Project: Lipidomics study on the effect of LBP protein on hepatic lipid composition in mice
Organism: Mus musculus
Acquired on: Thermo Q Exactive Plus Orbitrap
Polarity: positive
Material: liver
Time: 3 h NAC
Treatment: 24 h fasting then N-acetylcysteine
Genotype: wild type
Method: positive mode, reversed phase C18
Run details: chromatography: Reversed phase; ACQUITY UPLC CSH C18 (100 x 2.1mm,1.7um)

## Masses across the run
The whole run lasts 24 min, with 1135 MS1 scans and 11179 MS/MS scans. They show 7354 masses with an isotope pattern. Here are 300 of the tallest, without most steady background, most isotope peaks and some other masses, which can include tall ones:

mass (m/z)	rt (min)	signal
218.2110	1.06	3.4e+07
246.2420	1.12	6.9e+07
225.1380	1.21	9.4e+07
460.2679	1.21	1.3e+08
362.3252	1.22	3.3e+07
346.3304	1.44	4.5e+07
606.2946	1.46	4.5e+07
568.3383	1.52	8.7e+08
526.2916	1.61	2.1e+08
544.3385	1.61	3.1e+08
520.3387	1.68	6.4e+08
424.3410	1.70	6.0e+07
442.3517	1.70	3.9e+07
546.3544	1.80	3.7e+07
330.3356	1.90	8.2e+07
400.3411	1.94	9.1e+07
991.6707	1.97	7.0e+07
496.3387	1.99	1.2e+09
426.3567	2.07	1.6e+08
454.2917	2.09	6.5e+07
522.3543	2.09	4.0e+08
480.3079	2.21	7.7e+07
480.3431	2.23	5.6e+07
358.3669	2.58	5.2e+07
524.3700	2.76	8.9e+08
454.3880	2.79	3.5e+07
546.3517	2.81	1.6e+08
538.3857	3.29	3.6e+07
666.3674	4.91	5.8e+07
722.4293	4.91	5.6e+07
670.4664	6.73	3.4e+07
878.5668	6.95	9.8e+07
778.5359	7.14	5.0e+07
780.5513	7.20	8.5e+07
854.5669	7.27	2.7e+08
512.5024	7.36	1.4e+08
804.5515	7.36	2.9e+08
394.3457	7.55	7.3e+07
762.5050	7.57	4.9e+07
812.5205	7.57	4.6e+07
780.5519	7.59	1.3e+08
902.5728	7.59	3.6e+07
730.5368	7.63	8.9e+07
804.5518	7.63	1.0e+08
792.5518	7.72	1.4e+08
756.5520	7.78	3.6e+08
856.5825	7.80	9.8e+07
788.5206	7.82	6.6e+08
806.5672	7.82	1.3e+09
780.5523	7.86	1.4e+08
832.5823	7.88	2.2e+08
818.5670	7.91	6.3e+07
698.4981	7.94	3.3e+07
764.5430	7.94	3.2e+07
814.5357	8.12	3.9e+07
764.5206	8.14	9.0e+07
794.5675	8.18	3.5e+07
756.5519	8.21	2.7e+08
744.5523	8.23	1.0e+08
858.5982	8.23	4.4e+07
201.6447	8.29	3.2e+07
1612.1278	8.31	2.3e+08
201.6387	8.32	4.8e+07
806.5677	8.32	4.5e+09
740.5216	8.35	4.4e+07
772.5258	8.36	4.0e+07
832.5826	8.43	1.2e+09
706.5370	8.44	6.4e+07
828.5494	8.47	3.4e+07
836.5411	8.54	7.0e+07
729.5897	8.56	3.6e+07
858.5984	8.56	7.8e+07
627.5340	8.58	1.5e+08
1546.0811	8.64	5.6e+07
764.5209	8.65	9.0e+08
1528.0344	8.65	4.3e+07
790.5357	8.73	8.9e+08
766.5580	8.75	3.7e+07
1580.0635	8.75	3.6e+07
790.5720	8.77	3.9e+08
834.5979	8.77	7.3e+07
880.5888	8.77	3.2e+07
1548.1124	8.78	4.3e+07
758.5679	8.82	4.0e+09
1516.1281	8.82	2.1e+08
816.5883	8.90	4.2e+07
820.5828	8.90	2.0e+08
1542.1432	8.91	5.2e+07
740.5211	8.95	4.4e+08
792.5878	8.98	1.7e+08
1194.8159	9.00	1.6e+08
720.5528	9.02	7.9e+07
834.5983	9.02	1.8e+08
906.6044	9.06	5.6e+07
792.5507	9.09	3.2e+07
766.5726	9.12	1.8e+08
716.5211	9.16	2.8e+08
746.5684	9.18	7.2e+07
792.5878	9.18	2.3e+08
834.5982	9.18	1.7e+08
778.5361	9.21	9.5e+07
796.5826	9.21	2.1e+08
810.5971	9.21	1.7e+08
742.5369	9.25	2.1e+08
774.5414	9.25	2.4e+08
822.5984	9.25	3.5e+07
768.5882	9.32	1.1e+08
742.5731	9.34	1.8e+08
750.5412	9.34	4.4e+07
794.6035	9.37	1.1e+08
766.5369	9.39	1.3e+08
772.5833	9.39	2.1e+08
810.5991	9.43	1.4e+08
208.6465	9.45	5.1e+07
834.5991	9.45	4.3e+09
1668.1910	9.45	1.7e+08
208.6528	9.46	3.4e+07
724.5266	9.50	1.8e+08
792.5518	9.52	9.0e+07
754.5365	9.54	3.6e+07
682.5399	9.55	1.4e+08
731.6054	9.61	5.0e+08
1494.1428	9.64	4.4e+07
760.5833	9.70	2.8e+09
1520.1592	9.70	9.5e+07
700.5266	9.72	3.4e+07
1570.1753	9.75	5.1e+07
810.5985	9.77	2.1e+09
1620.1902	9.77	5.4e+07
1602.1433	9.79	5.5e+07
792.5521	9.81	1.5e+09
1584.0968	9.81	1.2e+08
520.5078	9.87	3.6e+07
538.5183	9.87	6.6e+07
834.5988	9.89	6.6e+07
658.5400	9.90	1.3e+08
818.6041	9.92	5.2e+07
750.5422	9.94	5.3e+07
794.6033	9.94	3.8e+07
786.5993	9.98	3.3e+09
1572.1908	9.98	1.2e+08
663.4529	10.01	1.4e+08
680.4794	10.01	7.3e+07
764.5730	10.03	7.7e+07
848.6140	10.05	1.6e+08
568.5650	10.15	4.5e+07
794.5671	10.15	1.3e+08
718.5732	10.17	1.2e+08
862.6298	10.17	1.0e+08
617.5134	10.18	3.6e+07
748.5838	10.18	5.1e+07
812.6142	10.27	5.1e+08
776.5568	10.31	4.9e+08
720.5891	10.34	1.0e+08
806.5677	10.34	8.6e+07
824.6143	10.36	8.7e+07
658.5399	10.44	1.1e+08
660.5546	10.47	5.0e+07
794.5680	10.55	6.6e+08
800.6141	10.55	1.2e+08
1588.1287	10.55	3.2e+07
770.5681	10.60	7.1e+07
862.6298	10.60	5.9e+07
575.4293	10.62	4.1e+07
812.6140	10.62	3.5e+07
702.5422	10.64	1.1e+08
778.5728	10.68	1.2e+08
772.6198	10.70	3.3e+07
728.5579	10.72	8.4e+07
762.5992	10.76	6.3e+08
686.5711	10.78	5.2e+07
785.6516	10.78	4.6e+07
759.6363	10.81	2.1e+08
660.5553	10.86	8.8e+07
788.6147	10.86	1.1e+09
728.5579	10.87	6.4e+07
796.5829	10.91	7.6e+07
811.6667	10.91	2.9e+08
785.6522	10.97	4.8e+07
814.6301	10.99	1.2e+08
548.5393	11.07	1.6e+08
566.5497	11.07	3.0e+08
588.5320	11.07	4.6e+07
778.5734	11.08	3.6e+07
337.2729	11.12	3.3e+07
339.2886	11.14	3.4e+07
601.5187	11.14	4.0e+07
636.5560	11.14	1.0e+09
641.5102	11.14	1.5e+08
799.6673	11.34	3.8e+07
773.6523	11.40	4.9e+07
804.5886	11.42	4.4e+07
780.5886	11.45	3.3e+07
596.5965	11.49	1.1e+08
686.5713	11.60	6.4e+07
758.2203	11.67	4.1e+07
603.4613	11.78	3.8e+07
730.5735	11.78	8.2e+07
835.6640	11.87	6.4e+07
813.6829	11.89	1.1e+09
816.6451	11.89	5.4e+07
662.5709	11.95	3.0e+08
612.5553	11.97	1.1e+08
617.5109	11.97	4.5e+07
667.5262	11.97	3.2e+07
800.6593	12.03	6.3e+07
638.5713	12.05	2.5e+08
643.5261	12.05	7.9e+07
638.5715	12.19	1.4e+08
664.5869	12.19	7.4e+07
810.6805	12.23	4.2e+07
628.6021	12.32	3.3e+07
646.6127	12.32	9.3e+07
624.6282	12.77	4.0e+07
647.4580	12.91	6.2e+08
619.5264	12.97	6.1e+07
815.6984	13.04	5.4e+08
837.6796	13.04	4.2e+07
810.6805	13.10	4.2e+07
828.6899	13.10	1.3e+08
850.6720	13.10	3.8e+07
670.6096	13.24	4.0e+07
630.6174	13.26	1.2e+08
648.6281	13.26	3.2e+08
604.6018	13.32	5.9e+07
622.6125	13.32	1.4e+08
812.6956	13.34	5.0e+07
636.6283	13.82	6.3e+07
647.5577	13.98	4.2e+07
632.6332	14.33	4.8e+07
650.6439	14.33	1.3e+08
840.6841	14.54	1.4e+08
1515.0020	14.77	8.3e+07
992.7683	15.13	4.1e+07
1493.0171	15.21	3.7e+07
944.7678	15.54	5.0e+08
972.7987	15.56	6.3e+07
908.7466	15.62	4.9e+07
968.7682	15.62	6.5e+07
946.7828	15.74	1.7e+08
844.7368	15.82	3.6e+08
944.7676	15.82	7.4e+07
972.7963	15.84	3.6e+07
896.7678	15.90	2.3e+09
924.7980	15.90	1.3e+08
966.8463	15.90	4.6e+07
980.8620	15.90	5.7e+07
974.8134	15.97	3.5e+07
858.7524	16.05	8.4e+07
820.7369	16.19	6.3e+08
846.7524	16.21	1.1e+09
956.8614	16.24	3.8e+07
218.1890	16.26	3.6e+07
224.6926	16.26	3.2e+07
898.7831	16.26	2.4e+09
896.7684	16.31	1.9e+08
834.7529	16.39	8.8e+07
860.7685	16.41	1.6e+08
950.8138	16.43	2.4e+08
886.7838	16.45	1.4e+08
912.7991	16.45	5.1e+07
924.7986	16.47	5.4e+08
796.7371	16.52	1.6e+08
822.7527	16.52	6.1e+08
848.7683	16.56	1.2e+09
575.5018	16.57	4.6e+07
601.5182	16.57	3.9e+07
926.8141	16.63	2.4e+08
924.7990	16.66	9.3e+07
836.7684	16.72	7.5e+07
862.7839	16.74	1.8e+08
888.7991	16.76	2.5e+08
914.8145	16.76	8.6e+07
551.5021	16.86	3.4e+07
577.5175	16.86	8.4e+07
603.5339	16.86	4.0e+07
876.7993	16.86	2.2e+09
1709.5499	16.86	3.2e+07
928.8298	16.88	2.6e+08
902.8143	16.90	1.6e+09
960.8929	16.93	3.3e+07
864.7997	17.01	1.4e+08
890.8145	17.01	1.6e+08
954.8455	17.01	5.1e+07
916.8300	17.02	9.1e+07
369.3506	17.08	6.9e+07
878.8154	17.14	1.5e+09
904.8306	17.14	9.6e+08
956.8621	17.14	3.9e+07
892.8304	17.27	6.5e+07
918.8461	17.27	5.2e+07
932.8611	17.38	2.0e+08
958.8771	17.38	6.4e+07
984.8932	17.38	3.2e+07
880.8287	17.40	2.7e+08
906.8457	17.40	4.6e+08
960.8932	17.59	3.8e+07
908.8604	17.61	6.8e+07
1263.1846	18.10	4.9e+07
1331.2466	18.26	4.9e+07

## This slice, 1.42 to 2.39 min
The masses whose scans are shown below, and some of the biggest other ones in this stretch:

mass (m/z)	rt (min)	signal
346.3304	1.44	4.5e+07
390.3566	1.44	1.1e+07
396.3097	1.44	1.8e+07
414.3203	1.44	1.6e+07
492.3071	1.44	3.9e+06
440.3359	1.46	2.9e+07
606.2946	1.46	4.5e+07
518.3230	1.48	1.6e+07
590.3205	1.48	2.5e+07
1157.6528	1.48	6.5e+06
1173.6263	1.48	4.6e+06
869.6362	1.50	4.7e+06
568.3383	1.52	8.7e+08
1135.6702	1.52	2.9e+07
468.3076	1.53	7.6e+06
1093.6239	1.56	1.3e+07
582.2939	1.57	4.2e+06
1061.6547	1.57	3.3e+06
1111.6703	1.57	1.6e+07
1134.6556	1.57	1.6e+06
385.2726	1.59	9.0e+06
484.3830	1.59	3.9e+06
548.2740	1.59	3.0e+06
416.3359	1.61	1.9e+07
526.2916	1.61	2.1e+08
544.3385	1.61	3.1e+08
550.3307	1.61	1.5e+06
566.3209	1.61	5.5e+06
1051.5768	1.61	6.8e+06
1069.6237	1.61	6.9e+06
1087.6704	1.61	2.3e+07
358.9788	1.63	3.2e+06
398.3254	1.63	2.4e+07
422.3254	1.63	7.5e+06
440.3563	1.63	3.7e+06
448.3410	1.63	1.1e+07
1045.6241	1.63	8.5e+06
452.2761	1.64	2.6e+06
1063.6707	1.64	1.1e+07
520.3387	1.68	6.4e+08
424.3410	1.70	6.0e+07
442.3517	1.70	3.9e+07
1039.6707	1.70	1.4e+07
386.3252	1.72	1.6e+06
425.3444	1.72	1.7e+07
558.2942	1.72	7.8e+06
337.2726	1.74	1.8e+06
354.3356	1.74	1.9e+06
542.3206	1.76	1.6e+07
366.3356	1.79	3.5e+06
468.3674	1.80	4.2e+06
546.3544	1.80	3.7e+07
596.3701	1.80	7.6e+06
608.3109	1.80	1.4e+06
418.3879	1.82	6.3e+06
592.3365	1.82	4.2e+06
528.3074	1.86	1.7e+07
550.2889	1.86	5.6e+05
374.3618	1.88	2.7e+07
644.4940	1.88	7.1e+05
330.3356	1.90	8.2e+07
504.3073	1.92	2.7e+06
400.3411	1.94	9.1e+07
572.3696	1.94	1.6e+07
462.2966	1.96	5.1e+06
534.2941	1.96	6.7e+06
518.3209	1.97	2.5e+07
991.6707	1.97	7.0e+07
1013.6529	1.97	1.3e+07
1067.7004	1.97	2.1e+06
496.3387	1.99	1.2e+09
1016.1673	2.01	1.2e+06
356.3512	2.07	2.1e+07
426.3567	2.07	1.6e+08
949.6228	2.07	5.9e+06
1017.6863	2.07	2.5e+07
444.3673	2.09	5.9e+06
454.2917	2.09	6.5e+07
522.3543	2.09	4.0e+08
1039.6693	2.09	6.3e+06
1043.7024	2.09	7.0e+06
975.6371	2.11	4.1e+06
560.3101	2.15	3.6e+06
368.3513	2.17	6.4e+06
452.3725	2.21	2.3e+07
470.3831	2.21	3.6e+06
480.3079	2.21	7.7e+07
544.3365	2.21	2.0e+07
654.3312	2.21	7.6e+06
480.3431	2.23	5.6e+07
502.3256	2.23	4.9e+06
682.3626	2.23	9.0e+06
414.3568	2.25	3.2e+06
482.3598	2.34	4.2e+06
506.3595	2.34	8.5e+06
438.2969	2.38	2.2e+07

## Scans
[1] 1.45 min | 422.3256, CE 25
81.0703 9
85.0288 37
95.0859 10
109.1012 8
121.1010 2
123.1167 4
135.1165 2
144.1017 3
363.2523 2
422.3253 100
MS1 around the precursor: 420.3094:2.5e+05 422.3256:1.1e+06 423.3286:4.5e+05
Lipid: CAR 18:3 (C25H43NO4, [M+H]+). The chain is known only by its carbons and double bonds.
Annotated peaks:
- 81.0703 C6H9+
- 85.0288 C4H5O2+
- 95.0859 C7H11+
- 109.1012 C8H13+
- 121.1010 C9H13+
- 123.1167 C9H15+
- 135.1165 C10H15+
- 144.1017 C7H14NO2+
- 363.2523 C22H35O4+
- 422.3253 C25H44NO4+ precursor

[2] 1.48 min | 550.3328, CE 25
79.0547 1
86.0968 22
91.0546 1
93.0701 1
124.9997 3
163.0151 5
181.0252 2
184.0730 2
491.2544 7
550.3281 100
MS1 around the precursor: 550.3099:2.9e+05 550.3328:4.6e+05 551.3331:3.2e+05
By mass alone: 91.0546 C7H7+, 86.0968 C5H12N+. No formula scored well. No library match.

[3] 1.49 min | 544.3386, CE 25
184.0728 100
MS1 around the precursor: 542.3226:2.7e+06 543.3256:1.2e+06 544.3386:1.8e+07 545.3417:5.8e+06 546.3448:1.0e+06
Ion C28H51NO7P+, likely [M+H]+ of C28H50NO7P; structure open. Likely class: Glycerophospholipids.
Annotated peaks:
- 184.0728 C5H15NO4P+

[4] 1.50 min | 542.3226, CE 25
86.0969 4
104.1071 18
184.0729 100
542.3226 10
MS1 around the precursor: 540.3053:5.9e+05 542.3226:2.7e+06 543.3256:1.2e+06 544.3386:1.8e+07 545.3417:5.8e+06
lysophosphatidylcholine; LPC 20:5; C28H48NO7P; [M+H]+. Double-bond position and branching are not determined.
Annotated peaks:
- 86.0969 C5H12N+
- 104.1071 C5H14NO+
- 184.0729 C5H15NO4P+
- 542.3226 C28H49NO7P+ precursor

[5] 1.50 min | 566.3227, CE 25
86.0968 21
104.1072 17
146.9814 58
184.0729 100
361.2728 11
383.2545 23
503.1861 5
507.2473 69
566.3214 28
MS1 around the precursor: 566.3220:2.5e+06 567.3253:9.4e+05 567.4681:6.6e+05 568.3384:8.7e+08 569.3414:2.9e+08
Comes out with scan 3, and together they fit one molecule, C28H50NO7P, as [M+H]+ there and [M+Na]+ here. That would make the ion C28H50NNaO7P+.
Annotated peaks:
- 86.0968 C5H12N+
- 104.1072 C5H14NO+
- 146.9814 C2H5NaO4P+
- 507.2473 C25H41NaO7P+
- 566.3214 C28H50NNaO7P+ precursor

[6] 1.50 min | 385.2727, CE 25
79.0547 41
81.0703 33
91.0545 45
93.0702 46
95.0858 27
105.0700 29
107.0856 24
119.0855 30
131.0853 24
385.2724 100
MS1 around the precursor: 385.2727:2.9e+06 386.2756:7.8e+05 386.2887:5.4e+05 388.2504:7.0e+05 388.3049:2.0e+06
Ion formula C25H37O3+; adduct and structure open.
Annotated peaks:
- 79.0547 C6H7+
- 81.0703 C6H9+
- 91.0545 C7H7+
- 93.0702 C7H9+
- 95.0858 C7H11+
- 105.0700 C8H9+
- 107.0856 C8H11+
- 119.0855 C9H11+
- 131.0853 C10H11+
- 385.2724 C25H37O3+ precursor

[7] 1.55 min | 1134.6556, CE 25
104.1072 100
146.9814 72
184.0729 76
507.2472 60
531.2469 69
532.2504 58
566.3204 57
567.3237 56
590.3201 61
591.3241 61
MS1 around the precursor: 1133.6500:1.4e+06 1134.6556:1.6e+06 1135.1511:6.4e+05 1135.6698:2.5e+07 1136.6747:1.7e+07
By mass alone: 104.1072 C5H14NO+. No formula scored well. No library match.

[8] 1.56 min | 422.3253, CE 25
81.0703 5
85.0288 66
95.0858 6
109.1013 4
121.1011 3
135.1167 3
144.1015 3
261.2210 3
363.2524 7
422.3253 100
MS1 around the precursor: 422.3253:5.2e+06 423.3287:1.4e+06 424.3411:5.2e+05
Fragments are those of a acylcarnitine. Mass fits CAR 18:3, C25H43NO4, as [M+H]+.
Annotated peaks:
- 81.0703 C6H9+
- 85.0288 C4H5O2+
- 95.0858 C7H11+
- 109.1013 C8H13+
- 121.1011 C9H13+
- 135.1167 C10H15+
- 144.1015 C7H14NO2+
- 261.2210 C18H29O+
- 363.2524 C22H35O4+
- 422.3253 C25H44NO4+ precursor

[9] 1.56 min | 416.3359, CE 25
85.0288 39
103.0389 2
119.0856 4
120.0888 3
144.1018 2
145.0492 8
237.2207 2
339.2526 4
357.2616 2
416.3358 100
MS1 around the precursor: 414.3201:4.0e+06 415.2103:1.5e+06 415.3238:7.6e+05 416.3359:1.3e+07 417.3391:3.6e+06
Level 3: CAR 16:0;O | C23H45NO5 | [M+H]+. The places of the oxygens and of any double bond are not determined.
Annotated peaks:
- 85.0288 C4H5O2+
- 103.0389 C4H7O3+
- 119.0856 C9H11+
- 144.1018 C7H14NO2+
- 145.0492 C6H9O4+
- 237.2207 C16H29O+
- 339.2526 C20H35O4+
- 416.3358 C23H46NO5+ precursor

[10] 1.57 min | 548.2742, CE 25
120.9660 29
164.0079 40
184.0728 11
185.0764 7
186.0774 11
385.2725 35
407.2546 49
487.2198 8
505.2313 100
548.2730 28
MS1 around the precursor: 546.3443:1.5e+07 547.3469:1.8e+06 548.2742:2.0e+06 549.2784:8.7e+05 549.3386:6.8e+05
Ion formula C27H44NNaO7P+; adduct and structure open. Likely class: Glycerophospholipids.
Annotated peaks:
- 164.0079 C2H8NNaO4P+
- 186.0774 C8H12NO4+
- 505.2313 C25H39NaO7P+
- 548.2730 C27H44NNaO7P+ precursor

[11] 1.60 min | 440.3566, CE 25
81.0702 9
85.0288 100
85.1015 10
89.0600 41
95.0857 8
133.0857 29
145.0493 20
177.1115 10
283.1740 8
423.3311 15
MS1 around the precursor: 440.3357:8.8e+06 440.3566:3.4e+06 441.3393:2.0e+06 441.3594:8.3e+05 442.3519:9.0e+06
Ion C22H50NO7+, likely [M+NH4]+ of C22H46O7; structure open. Likely class: Organooxygen compounds. This scan alone may not settle the call. The spectrum may be mixed.
Annotated peaks:
- 81.0702 C6H9+
- 85.0288 C4H5O2+
- 85.1015 C6H13+
- 89.0600 C4H9O2+
- 95.0857 C7H11+
- 133.0857 C6H13O3+
- 145.0493 C6H9O4+
- 177.1115 C8H17O4+
- 423.3311 C22H47O7+
Chance of each structure for C22H46O7 [M+NH4]+:
- CCCCCCCCCCOCCOCCOCCOCCOCCOCCO, p=0.41
- CC(C)CCCCCCCOCCOCCOCCOCCOCCOCCO, p=0.05
- none of these, p=0.54

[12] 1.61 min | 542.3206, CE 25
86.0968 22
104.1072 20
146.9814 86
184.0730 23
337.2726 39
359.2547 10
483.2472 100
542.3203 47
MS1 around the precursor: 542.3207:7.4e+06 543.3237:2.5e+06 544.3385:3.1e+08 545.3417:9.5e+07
Ion C26H50NNaO7P+, likely [M+Na]+ of C26H50NO7P; structure open. Likely class: Glycerophospholipids.
Annotated peaks:
- 86.0968 C5H12N+
- 104.1072 C5H14NO+
- 146.9814 C2H5NaO4P+
- 337.2726 C19H38NaO3+
- 359.2547 C21H36NaO3+
- 483.2472 C23H41NaO7P+
- 542.3203 C26H50NNaO7P+ precursor

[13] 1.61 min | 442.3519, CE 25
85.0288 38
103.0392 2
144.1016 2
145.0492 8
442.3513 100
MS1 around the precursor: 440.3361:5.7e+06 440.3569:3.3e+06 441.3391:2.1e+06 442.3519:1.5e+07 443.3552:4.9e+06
acylcarnitine; CAR 18:1;O; C25H47NO5; [M+H]+.
Annotated peaks:
- 85.0288 C4H5O2+
- 103.0392 C4H7O3+
- 144.1016 C7H14NO2+
- 145.0492 C6H9O4+
- 442.3513 C25H48NO5+ precursor

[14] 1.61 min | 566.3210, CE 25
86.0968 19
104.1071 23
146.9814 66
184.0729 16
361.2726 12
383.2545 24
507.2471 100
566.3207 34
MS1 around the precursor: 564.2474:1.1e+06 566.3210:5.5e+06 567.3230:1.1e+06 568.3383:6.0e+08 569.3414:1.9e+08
Comes out with scan 3, and together they fit one molecule, C28H50NO7P, as [M+H]+ there and [M+Na]+ here. So this ion is probably C28H50NNaO7P+.
Annotated peaks:
- 86.0968 C5H12N+
- 104.1071 C5H14NO+
- 146.9814 C2H5NaO4P+
- 361.2726 C21H38NaO3+
- 507.2471 C25H41NaO7P+
- 566.3207 C28H50NNaO7P+ precursor

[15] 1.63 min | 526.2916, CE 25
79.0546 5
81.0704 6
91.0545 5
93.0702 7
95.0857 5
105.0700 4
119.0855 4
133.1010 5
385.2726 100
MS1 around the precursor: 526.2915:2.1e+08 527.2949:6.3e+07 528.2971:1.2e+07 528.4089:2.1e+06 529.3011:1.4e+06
LPE 22:6, C27H44NO7P, [M+H]+; lysophosphatidylethanolamine by its class-specific fragments. The chain is known only by its carbons and double bonds.
Annotated peaks:
- 79.0546 C6H7+
- 81.0704 C6H9+
- 91.0545 C7H7+
- 93.0702 C7H9+
- 95.0857 C7H11+
- 105.0700 C8H9+
- 119.0855 C9H11+
- 133.1010 C10H13+

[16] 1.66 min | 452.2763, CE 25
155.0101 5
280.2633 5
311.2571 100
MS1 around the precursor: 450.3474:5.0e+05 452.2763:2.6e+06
[M+H]+ of LPE 16:1, C21H42NO7P (rule-based lipid annotation). The chain is known only by its carbons and double bonds.
Annotated peaks:
- 155.0101 C3H8O5P+
- 280.2633 C18H34NO+

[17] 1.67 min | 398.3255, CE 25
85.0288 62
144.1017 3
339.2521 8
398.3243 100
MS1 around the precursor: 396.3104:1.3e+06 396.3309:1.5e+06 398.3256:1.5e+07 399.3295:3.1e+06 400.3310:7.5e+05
acylcarnitine; CAR 16:1; C23H43NO4; [M+H]+. The chain is known only by its carbons and double bonds.
Annotated peaks:
- 85.0288 C4H5O2+
- 144.1017 C7H14NO2+
- 339.2521 C20H35O4+
- 398.3243 C23H44NO4+ precursor

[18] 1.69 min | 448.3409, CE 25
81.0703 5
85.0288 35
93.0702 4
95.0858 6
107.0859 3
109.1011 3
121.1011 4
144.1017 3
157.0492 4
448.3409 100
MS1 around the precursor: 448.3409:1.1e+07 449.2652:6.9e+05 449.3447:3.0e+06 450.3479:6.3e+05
Level 3: CAR 20:4 | C27H45NO4 | [M+H]+. Double-bond position and branching are not determined.
Annotated peaks:
- 81.0703 C6H9+
- 85.0288 C4H5O2+
- 93.0702 C7H9+
- 95.0858 C7H11+
- 107.0859 C8H11+
- 109.1011 C8H13+
- 121.1011 C9H13+
- 144.1017 C7H14NO2+
- 157.0492 C7H9O4+
- 448.3409 C27H46NO4+ precursor

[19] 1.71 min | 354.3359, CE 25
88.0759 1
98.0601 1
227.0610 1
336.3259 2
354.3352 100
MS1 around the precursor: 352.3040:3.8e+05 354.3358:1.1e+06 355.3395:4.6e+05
Ion formula C22H44NO2+; adduct and structure open.
Annotated peaks:
- 88.0759 C4H10NO+
- 98.0601 C5H8NO+
- 336.3259 C22H42NO+
- 354.3352 C22H44NO2+ precursor

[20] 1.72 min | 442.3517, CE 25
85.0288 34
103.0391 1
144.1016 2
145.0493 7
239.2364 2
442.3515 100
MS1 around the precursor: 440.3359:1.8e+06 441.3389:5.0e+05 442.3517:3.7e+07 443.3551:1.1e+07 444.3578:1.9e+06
Fragments are those of a acylcarnitine. Mass fits CAR 18:1;O, C25H47NO5, as [M+H]+. The places of the oxygens and of any double bond are not determined.
Annotated peaks:
- 85.0288 C4H5O2+
- 103.0391 C4H7O3+
- 144.1016 C7H14NO2+
- 145.0493 C6H9O4+
- 239.2364 C16H31O+
- 442.3515 C25H48NO5+ precursor

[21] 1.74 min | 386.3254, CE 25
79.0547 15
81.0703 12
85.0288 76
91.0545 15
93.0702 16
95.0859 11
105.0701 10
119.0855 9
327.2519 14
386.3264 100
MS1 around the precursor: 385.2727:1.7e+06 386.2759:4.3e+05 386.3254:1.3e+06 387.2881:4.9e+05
[M+H]+ of CAR 15:0, C22H43NO4 (rule-based lipid annotation). The spectrum gives chain length, not branching or attachment site.
Annotated peaks:
- 79.0547 C6H7+
- 81.0703 C6H9+
- 85.0288 C4H5O2+
- 91.0545 C7H7+
- 93.0702 C7H9+
- 95.0859 C7H11+
- 105.0701 C8H9+
- 119.0855 C9H11+
- 386.3264 C22H44NO4+ precursor

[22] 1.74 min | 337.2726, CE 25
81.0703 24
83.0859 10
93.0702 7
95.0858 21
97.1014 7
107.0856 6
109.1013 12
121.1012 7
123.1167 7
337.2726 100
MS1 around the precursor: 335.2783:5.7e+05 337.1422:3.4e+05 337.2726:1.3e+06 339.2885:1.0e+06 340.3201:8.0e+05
Ion formula C21H37O3+; adduct and structure open.
Annotated peaks:
- 81.0703 C6H9+
- 83.0859 C6H11+
- 93.0702 C7H9+
- 95.0858 C7H11+
- 97.1014 C7H13+
- 107.0856 C8H11+
- 109.1013 C8H13+
- 121.1012 C9H13+
- 123.1167 C9H15+
- 337.2726 C21H37O3+ precursor

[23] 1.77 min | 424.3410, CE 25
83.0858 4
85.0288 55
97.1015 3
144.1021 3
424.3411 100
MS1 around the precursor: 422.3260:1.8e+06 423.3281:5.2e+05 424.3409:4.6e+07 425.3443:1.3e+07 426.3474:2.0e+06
Ion formula C25H46NO4+; adduct and structure open. Likely class: Fatty Acyls.
Annotated peaks:
- 83.0858 C6H11+
- 85.0288 C4H5O2+
- 97.1015 C7H13+
- 144.1021 C7H14NO2+
- 424.3411 C25H46NO4+ precursor

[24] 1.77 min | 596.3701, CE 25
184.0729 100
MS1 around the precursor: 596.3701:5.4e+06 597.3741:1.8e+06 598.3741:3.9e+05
Lipid: LPC 24:6 (C32H54NO7P, [M+H]+). The chain is known only by its carbons and double bonds.
Annotated peaks:
- 184.0729 C5H15NO4P+

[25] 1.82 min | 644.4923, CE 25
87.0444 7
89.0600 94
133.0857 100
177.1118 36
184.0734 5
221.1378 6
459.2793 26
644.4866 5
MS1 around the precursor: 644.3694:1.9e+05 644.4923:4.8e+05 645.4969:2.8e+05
Ion C32H70NO11+, likely [M+NH4]+ of C32H66O11; structure open. Likely class: Organooxygen compounds.
Annotated peaks:
- 87.0444 C4H7O2+
- 89.0600 C4H9O2+
- 133.0857 C6H13O3+
- 177.1118 C8H17O4+
- 221.1378 C10H21O5+
- 459.2793 C20H43O11+
Chance of each structure for C32H66O11 [M+NH4]+:
- CCCCCCCCCCCCOCCOCCOCCOCCOCCOCCOCCOCCOCCOCCO, p=0.37
- CC(C)CC(C)CC(CC(C)C)OCCOCCOCCOCCOCCOCCOCCOCCOCCOCCO, p=0.06
- CCCCCCCCCCC(C)OCCOCCOCCOCCOCCOCCOCCOCCOCCOCCO (in silico), p=0.04
- none of these, p=0.53

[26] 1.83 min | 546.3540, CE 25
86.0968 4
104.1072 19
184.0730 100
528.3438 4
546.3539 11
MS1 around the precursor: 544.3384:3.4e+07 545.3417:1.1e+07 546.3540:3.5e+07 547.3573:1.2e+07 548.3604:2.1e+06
Lipid: LPC 20:3 (C28H52NO7P, [M+H]+).
Annotated peaks:
- 86.0968 C5H12N+
- 104.1072 C5H14NO+
- 184.0730 C5H15NO4P+
- 528.3438 C28H51NO6P+
- 546.3539 C28H53NO7P+ precursor

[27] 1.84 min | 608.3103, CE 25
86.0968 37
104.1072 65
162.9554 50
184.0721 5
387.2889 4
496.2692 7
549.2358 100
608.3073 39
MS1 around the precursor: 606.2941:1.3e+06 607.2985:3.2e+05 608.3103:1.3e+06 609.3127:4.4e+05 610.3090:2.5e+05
Best ion formula, uncertain: C30H52KNO7P+.
Annotated peaks:
- 86.0968 C5H12N+
- 104.1072 C5H14NO+
- 162.9554 C2H5KO4P+
- 387.2889 C25H39O3+
- 608.3073 C30H52KNO7P+ precursor

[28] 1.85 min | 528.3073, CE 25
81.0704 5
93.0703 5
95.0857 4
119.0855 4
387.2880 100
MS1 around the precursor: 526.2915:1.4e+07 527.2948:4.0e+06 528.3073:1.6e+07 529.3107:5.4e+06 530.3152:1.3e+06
LPE 22:5, C27H46NO7P, [M+H]+; lysophosphatidylethanolamine by its class-specific fragments.
Annotated peaks:
- 81.0704 C6H9+
- 93.0703 C7H9+
- 95.0857 C7H11+
- 119.0855 C9H11+

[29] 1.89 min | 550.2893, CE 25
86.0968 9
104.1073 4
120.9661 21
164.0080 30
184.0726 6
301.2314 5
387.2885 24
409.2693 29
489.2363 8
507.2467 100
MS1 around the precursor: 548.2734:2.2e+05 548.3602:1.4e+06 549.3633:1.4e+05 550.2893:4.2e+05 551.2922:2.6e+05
Elutes with scan 28, and the two masses fit one molecule, C27H46NO7P, as [M+H]+ there and [M+Na]+ here. So this ion is probably C27H46NNaO7P+.

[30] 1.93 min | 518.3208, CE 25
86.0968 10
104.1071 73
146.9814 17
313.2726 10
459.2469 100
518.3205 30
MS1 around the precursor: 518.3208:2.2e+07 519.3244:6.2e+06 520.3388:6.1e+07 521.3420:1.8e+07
[M+Na]+ of LPC 16:0, C24H50NO7P; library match, given at the level the spectrum supports. Compound class: lysophosphatidylcholine.
Annotated peaks:
- 86.0968 C5H12N+
- 104.1071 C5H14NO+
- 146.9814 C2H5NaO4P+
- 459.2469 C21H41NaO7P+
- 518.3205 C24H50NNaO7P+ precursor

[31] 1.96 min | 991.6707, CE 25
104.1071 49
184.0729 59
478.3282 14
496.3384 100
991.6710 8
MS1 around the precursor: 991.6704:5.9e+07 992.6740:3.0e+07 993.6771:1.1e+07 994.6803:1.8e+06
Appears at about the same time as scan 30, and together they fit one molecule, C24H50NO7P, as [M+Na]+ there and [2M+H]+ here. So this ion is probably C48H101N2O14P2+.
Annotated peaks:
- 104.1071 C5H14NO+
- 184.0729 C5H15NO4P+
- 478.3282 C24H49NO6P+
- 991.6710 C48H101N2O14P2+ precursor

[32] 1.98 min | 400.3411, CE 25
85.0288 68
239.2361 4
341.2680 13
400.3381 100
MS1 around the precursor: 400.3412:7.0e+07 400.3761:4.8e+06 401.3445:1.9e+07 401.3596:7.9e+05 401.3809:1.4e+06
acylcarnitine; CAR 16:0; C23H45NO4; [M+H]+. The spectrum gives chain length, not branching or attachment site.
Annotated peaks:
- 85.0288 C4H5O2+
- 341.2680 C20H37O4+
- 400.3381 C23H46NO4+ precursor

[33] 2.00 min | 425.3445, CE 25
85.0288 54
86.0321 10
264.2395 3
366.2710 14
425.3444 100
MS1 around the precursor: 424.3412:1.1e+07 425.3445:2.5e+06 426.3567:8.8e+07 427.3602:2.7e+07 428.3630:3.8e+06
Likely the lipid CAR 18:2 (C25H46NO4, [M]+). The selected precursor is its M+1 isotope peak.

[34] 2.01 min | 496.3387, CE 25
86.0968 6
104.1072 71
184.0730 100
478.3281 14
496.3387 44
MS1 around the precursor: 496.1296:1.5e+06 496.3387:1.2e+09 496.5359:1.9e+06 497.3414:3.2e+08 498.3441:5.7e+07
Elutes with scan 30, and together they fit one molecule, C24H50NO7P, as [M+Na]+ there and [M+H]+ here. Level 3: LPC 16:0 | C24H50NO7P | [M+H]+. Branching and the place of the chain on the backbone are not determined.
Annotated peaks:
- 86.0968 C5H12N+
- 104.1072 C5H14NO+
- 184.0730 C5H15NO4P+
- 478.3281 C24H49NO6P+
- 496.3387 C24H51NO7P+ precursor

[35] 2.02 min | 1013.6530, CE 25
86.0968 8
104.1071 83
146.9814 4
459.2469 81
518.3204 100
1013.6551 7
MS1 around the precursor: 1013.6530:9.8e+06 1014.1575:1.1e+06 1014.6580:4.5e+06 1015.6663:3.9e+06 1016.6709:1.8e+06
Elutes with scan 30, and together they fit one molecule, C24H50NO7P, as [M+Na]+ there and [2M+Na]+ here. That would make the ion C48H100N2NaO14P2+.
Annotated peaks:
- 86.0968 C5H12N+
- 104.1071 C5H14NO+
- 146.9814 C2H5NaO4P+
- 1013.6551 C48H100N2NaO14P2+ precursor

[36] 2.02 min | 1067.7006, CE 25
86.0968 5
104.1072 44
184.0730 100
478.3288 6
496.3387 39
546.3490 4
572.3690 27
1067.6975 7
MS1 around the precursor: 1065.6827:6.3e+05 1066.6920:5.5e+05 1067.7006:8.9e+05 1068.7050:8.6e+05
By mass alone: 104.1072 C5H14NO+, 86.0968 C5H12N+. No formula scored well. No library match.

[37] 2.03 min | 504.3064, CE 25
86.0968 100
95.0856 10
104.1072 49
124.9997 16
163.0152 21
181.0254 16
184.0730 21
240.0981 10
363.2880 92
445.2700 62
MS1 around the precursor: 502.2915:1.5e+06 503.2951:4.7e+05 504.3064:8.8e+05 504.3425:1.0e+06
Ion formula C25H47NO7P+; adduct and structure open. Likely class: Glycerophospholipids.
Annotated peaks:
- 86.0968 C5H12N+
- 95.0856 C7H11+
- 104.1072 C5H14NO+
- 124.9997 C2H6O4P+
- 163.0152 C5H8O4P+
- 181.0254 C5H10O5P+
- 184.0730 C5H15NO4P+

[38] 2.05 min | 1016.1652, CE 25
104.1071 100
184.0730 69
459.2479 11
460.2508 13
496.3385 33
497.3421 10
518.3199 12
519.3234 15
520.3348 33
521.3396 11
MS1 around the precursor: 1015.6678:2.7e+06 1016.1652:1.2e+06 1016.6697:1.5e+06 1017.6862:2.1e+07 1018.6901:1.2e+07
By mass alone: 104.1071 C5H14NO+. No formula scored well. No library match. The spectrum may be mixed.

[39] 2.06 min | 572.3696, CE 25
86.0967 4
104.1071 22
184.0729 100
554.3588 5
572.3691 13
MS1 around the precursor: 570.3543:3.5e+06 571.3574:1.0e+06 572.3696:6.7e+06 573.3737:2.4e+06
Lipid: LPC 22:4 (C30H54NO7P, [M+H]+). Double-bond position and branching are not determined.
Annotated peaks:
- 86.0967 C5H12N+
- 104.1071 C5H14NO+
- 184.0729 C5H15NO4P+
- 572.3691 C30H55NO7P+ precursor

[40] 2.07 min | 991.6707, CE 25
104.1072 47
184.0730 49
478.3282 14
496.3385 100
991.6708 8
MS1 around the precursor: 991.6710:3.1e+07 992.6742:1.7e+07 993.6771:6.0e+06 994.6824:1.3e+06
Elutes with scan 30, and the two masses fit one molecule, C24H50NO7P, as [M+Na]+ there and [2M+H]+ here. The ion is then C48H101N2O14P2+.
Annotated peaks:
- 104.1072 C5H14NO+
- 184.0730 C5H15NO4P+
- 478.3282 C24H49NO6P+
- 991.6708 C48H101N2O14P2+ precursor

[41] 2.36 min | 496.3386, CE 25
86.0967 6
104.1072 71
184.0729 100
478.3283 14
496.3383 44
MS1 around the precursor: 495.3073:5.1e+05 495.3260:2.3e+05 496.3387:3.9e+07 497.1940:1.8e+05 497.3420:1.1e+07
This mass peaks at the same time as that of scan 30, and the two masses fit one molecule, C24H50NO7P, as [M+Na]+ there and [M+H]+ here. Fragments are those of a lysophosphatidylcholine. Mass fits LPC 16:0, C24H50NO7P, as [M+H]+.
Annotated peaks:
- 86.0967 C5H12N+
- 104.1072 C5H14NO+
- 184.0729 C5H15NO4P+
- 478.3283 C24H49NO6P+
- 496.3383 C24H51NO7P+ precursor

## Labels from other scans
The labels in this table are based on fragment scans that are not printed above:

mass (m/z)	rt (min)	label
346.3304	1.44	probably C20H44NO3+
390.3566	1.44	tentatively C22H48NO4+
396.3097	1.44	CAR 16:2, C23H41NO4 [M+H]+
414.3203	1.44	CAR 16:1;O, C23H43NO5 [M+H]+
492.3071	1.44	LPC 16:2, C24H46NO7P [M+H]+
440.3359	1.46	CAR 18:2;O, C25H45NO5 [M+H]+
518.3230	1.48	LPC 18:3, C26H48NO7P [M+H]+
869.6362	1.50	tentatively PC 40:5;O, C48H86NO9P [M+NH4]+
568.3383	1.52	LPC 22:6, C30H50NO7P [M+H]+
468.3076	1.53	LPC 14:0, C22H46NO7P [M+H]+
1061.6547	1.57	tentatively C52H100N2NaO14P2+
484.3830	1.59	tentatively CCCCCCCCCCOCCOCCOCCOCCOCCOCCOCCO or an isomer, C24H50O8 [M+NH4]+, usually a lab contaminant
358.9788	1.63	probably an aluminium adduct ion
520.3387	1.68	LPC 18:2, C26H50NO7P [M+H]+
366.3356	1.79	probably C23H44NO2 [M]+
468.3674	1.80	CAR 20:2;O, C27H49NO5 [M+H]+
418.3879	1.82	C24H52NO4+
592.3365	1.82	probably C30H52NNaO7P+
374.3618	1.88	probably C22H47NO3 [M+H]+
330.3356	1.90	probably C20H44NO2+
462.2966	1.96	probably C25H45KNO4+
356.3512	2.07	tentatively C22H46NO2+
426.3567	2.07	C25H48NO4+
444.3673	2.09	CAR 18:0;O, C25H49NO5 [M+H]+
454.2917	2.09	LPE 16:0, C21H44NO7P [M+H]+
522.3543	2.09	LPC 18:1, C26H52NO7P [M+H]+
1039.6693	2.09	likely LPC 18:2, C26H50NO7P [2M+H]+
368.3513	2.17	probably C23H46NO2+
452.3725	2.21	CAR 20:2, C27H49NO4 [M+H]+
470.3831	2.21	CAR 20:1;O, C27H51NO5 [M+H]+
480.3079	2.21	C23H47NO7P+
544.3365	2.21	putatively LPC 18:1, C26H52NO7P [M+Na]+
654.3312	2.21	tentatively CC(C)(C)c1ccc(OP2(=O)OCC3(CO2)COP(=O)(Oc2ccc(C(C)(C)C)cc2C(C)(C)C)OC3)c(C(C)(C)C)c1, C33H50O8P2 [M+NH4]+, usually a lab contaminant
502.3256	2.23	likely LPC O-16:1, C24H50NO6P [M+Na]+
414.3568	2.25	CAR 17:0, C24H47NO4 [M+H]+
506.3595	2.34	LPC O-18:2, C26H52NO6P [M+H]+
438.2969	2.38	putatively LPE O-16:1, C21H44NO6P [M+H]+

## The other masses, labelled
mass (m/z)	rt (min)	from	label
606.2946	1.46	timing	probably [M+K]+ of the molecule that gives 568.3383 (LPC 22:6)
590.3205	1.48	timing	probably [M+Na]+ of the molecule that gives 568.3383 (LPC 22:6)
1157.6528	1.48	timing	probably [2M+Na]+ of the molecule that gives 568.3383 (LPC 22:6)
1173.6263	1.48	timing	probably [2M+K]+ of the molecule that gives 568.3383 (LPC 22:6)
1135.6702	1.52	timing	probably [2M+H]+ of the molecule that gives 568.3383 (LPC 22:6)
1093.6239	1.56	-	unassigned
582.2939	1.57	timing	probably [M+K]+ of the molecule that gives 544.3385 (C28H50NO7P)
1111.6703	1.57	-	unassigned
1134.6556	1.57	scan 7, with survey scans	probably an isotope peak of 1133.6517
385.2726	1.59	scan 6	C25H37O3+
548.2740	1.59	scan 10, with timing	probably [M+Na]+ of the molecule that gives 526.2916 (LPE 22:6)
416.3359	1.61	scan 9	CAR 16:0;O, C23H45NO5 [M+H]+
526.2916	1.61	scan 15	LPE 22:6, C27H44NO7P [M+H]+
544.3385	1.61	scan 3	probably C28H50NO7P [M+H]+
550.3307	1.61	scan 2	unassigned
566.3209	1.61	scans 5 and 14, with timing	probably [M+Na]+ of the molecule that gives 544.3385 (C28H50NO7P)
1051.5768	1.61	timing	probably [2M+H]+ of the molecule that gives 526.2916 (LPE 22:6)
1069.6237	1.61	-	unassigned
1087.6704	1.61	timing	probably [2M+H]+ of the molecule that gives 544.3385 (C28H50NO7P)
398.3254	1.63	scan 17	CAR 16:1, C23H43NO4 [M+H]+
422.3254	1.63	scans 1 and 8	CAR 18:3, C25H43NO4 [M+H]+
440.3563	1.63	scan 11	probably C22H46O7 [M+NH4]+ (the spectrum may be mixed)
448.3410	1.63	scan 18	CAR 20:4, C27H45NO4 [M+H]+
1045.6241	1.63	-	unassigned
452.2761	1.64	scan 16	LPE 16:1, C21H42NO7P [M+H]+
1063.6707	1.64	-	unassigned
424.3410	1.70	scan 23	C25H46NO4+
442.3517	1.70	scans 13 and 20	CAR 18:1;O, C25H47NO5 [M+H]+
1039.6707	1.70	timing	probably [2M+H]+ of the molecule that gives 520.3387 (LPC 18:2)
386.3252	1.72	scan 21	CAR 15:0, C22H43NO4 [M+H]+
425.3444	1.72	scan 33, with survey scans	probably an isotope peak of 424.3410
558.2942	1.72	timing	probably [M+K]+ of the molecule that gives 520.3387 (LPC 18:2)
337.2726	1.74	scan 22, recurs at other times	C21H37O3+ (perhaps background, or a peak's tail)
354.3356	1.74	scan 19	C22H44NO2+
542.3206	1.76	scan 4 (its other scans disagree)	LPC 20:5, C28H48NO7P [M+H]+
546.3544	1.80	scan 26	LPC 20:3, C28H52NO7P [M+H]+
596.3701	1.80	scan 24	LPC 24:6, C32H54NO7P [M+H]+
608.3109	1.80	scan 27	tentatively C30H52KNO7P+
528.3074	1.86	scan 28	LPE 22:5, C27H46NO7P [M+H]+
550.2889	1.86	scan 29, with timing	probably [M+Na]+ of the molecule that gives 528.3074 (LPE 22:5)
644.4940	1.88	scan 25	probably C32H66O11 [M+NH4]+
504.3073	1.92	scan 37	C25H47NO7P+
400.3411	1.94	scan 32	CAR 16:0, C23H45NO4 [M+H]+
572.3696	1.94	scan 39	LPC 22:4, C30H54NO7P [M+H]+
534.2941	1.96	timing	probably [M+K]+ of the molecule that gives 496.3387 (LPC 16:0)
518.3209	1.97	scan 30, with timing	probably [M+Na]+ of the molecule that gives 496.3387 (LPC 16:0)
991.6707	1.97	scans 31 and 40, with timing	probably [2M+H]+ of the molecule that gives 496.3387 (LPC 16:0)
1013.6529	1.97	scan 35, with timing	probably [2M+Na]+ of the molecule that gives 496.3387 (LPC 16:0)
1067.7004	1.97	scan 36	unassigned
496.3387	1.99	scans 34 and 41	LPC 16:0, C24H50NO7P [M+H]+
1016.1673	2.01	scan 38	unassigned
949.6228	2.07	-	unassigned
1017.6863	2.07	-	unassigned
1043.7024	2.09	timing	probably [2M+H]+ of the molecule that gives 522.3543 (LPC 18:1)
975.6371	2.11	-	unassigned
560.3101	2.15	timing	probably [M+K]+ of the molecule that gives 544.3365 (putatively LPC 18:1)
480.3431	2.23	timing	probably [M+H]+ of the molecule that gives 502.3256 (likely LPC O-16:1)
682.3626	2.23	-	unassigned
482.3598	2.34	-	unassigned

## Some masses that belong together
- At 1.52 min, 6 masses probably come from one molecule, LPC 22:6 (C30H50NO7P): 568.3383 [M+H]+, 590.3205 [M+Na]+, 606.2946 [M+K]+, 1135.6702 [2M+H]+, 1157.6528 [2M+Na]+ and 1173.6263 [2M+K]+.
- At 1.61 min, 3 masses probably come from one molecule, LPE 22:6 (C27H44NO7P): 526.2916 [M+H]+, 548.2740 [M+Na]+ and 1051.5768 [2M+H]+.
- At 1.61 min, 4 masses probably come from one molecule, C28H50NO7P: 544.3385 [M+H]+, 566.3209 [M+Na]+, 582.2939 [M+K]+ and 1087.6704 [2M+H]+.
- At 1.68 min, 3 masses probably come from one molecule, LPC 18:2 (C26H50NO7P): 520.3387 [M+H]+, 558.2942 [M+K]+ and 1039.6707 [2M+H]+.
- At 1.86 min, 2 masses probably come from one molecule, LPE 22:5 (C27H46NO7P): 528.3074 [M+H]+ and 550.2889 [M+Na]+.
- At 1.99 min, 5 masses probably come from one molecule, LPC 16:0 (C24H50NO7P): 496.3387 [M+H]+, 518.3209 [M+Na]+, 534.2941 [M+K]+, 991.6707 [2M+H]+ and 1013.6529 [2M+Na]+.
- At 2.09 min, 2 masses probably come from one molecule, LPC 18:1 (C26H52NO7P): 522.3543 [M+H]+ and 1043.7024 [2M+H]+.
- At 2.21 min, 2 masses probably come from one molecule, putatively LPC 18:1 (C26H52NO7P): 544.3365 [M+Na]+ and 560.3101 [M+K]+.
- At 2.23 min, 2 masses probably come from one molecule, likely LPC O-16:1 (C24H50NO6P): 502.3256 [M+Na]+ and 480.3431 [M+H]+.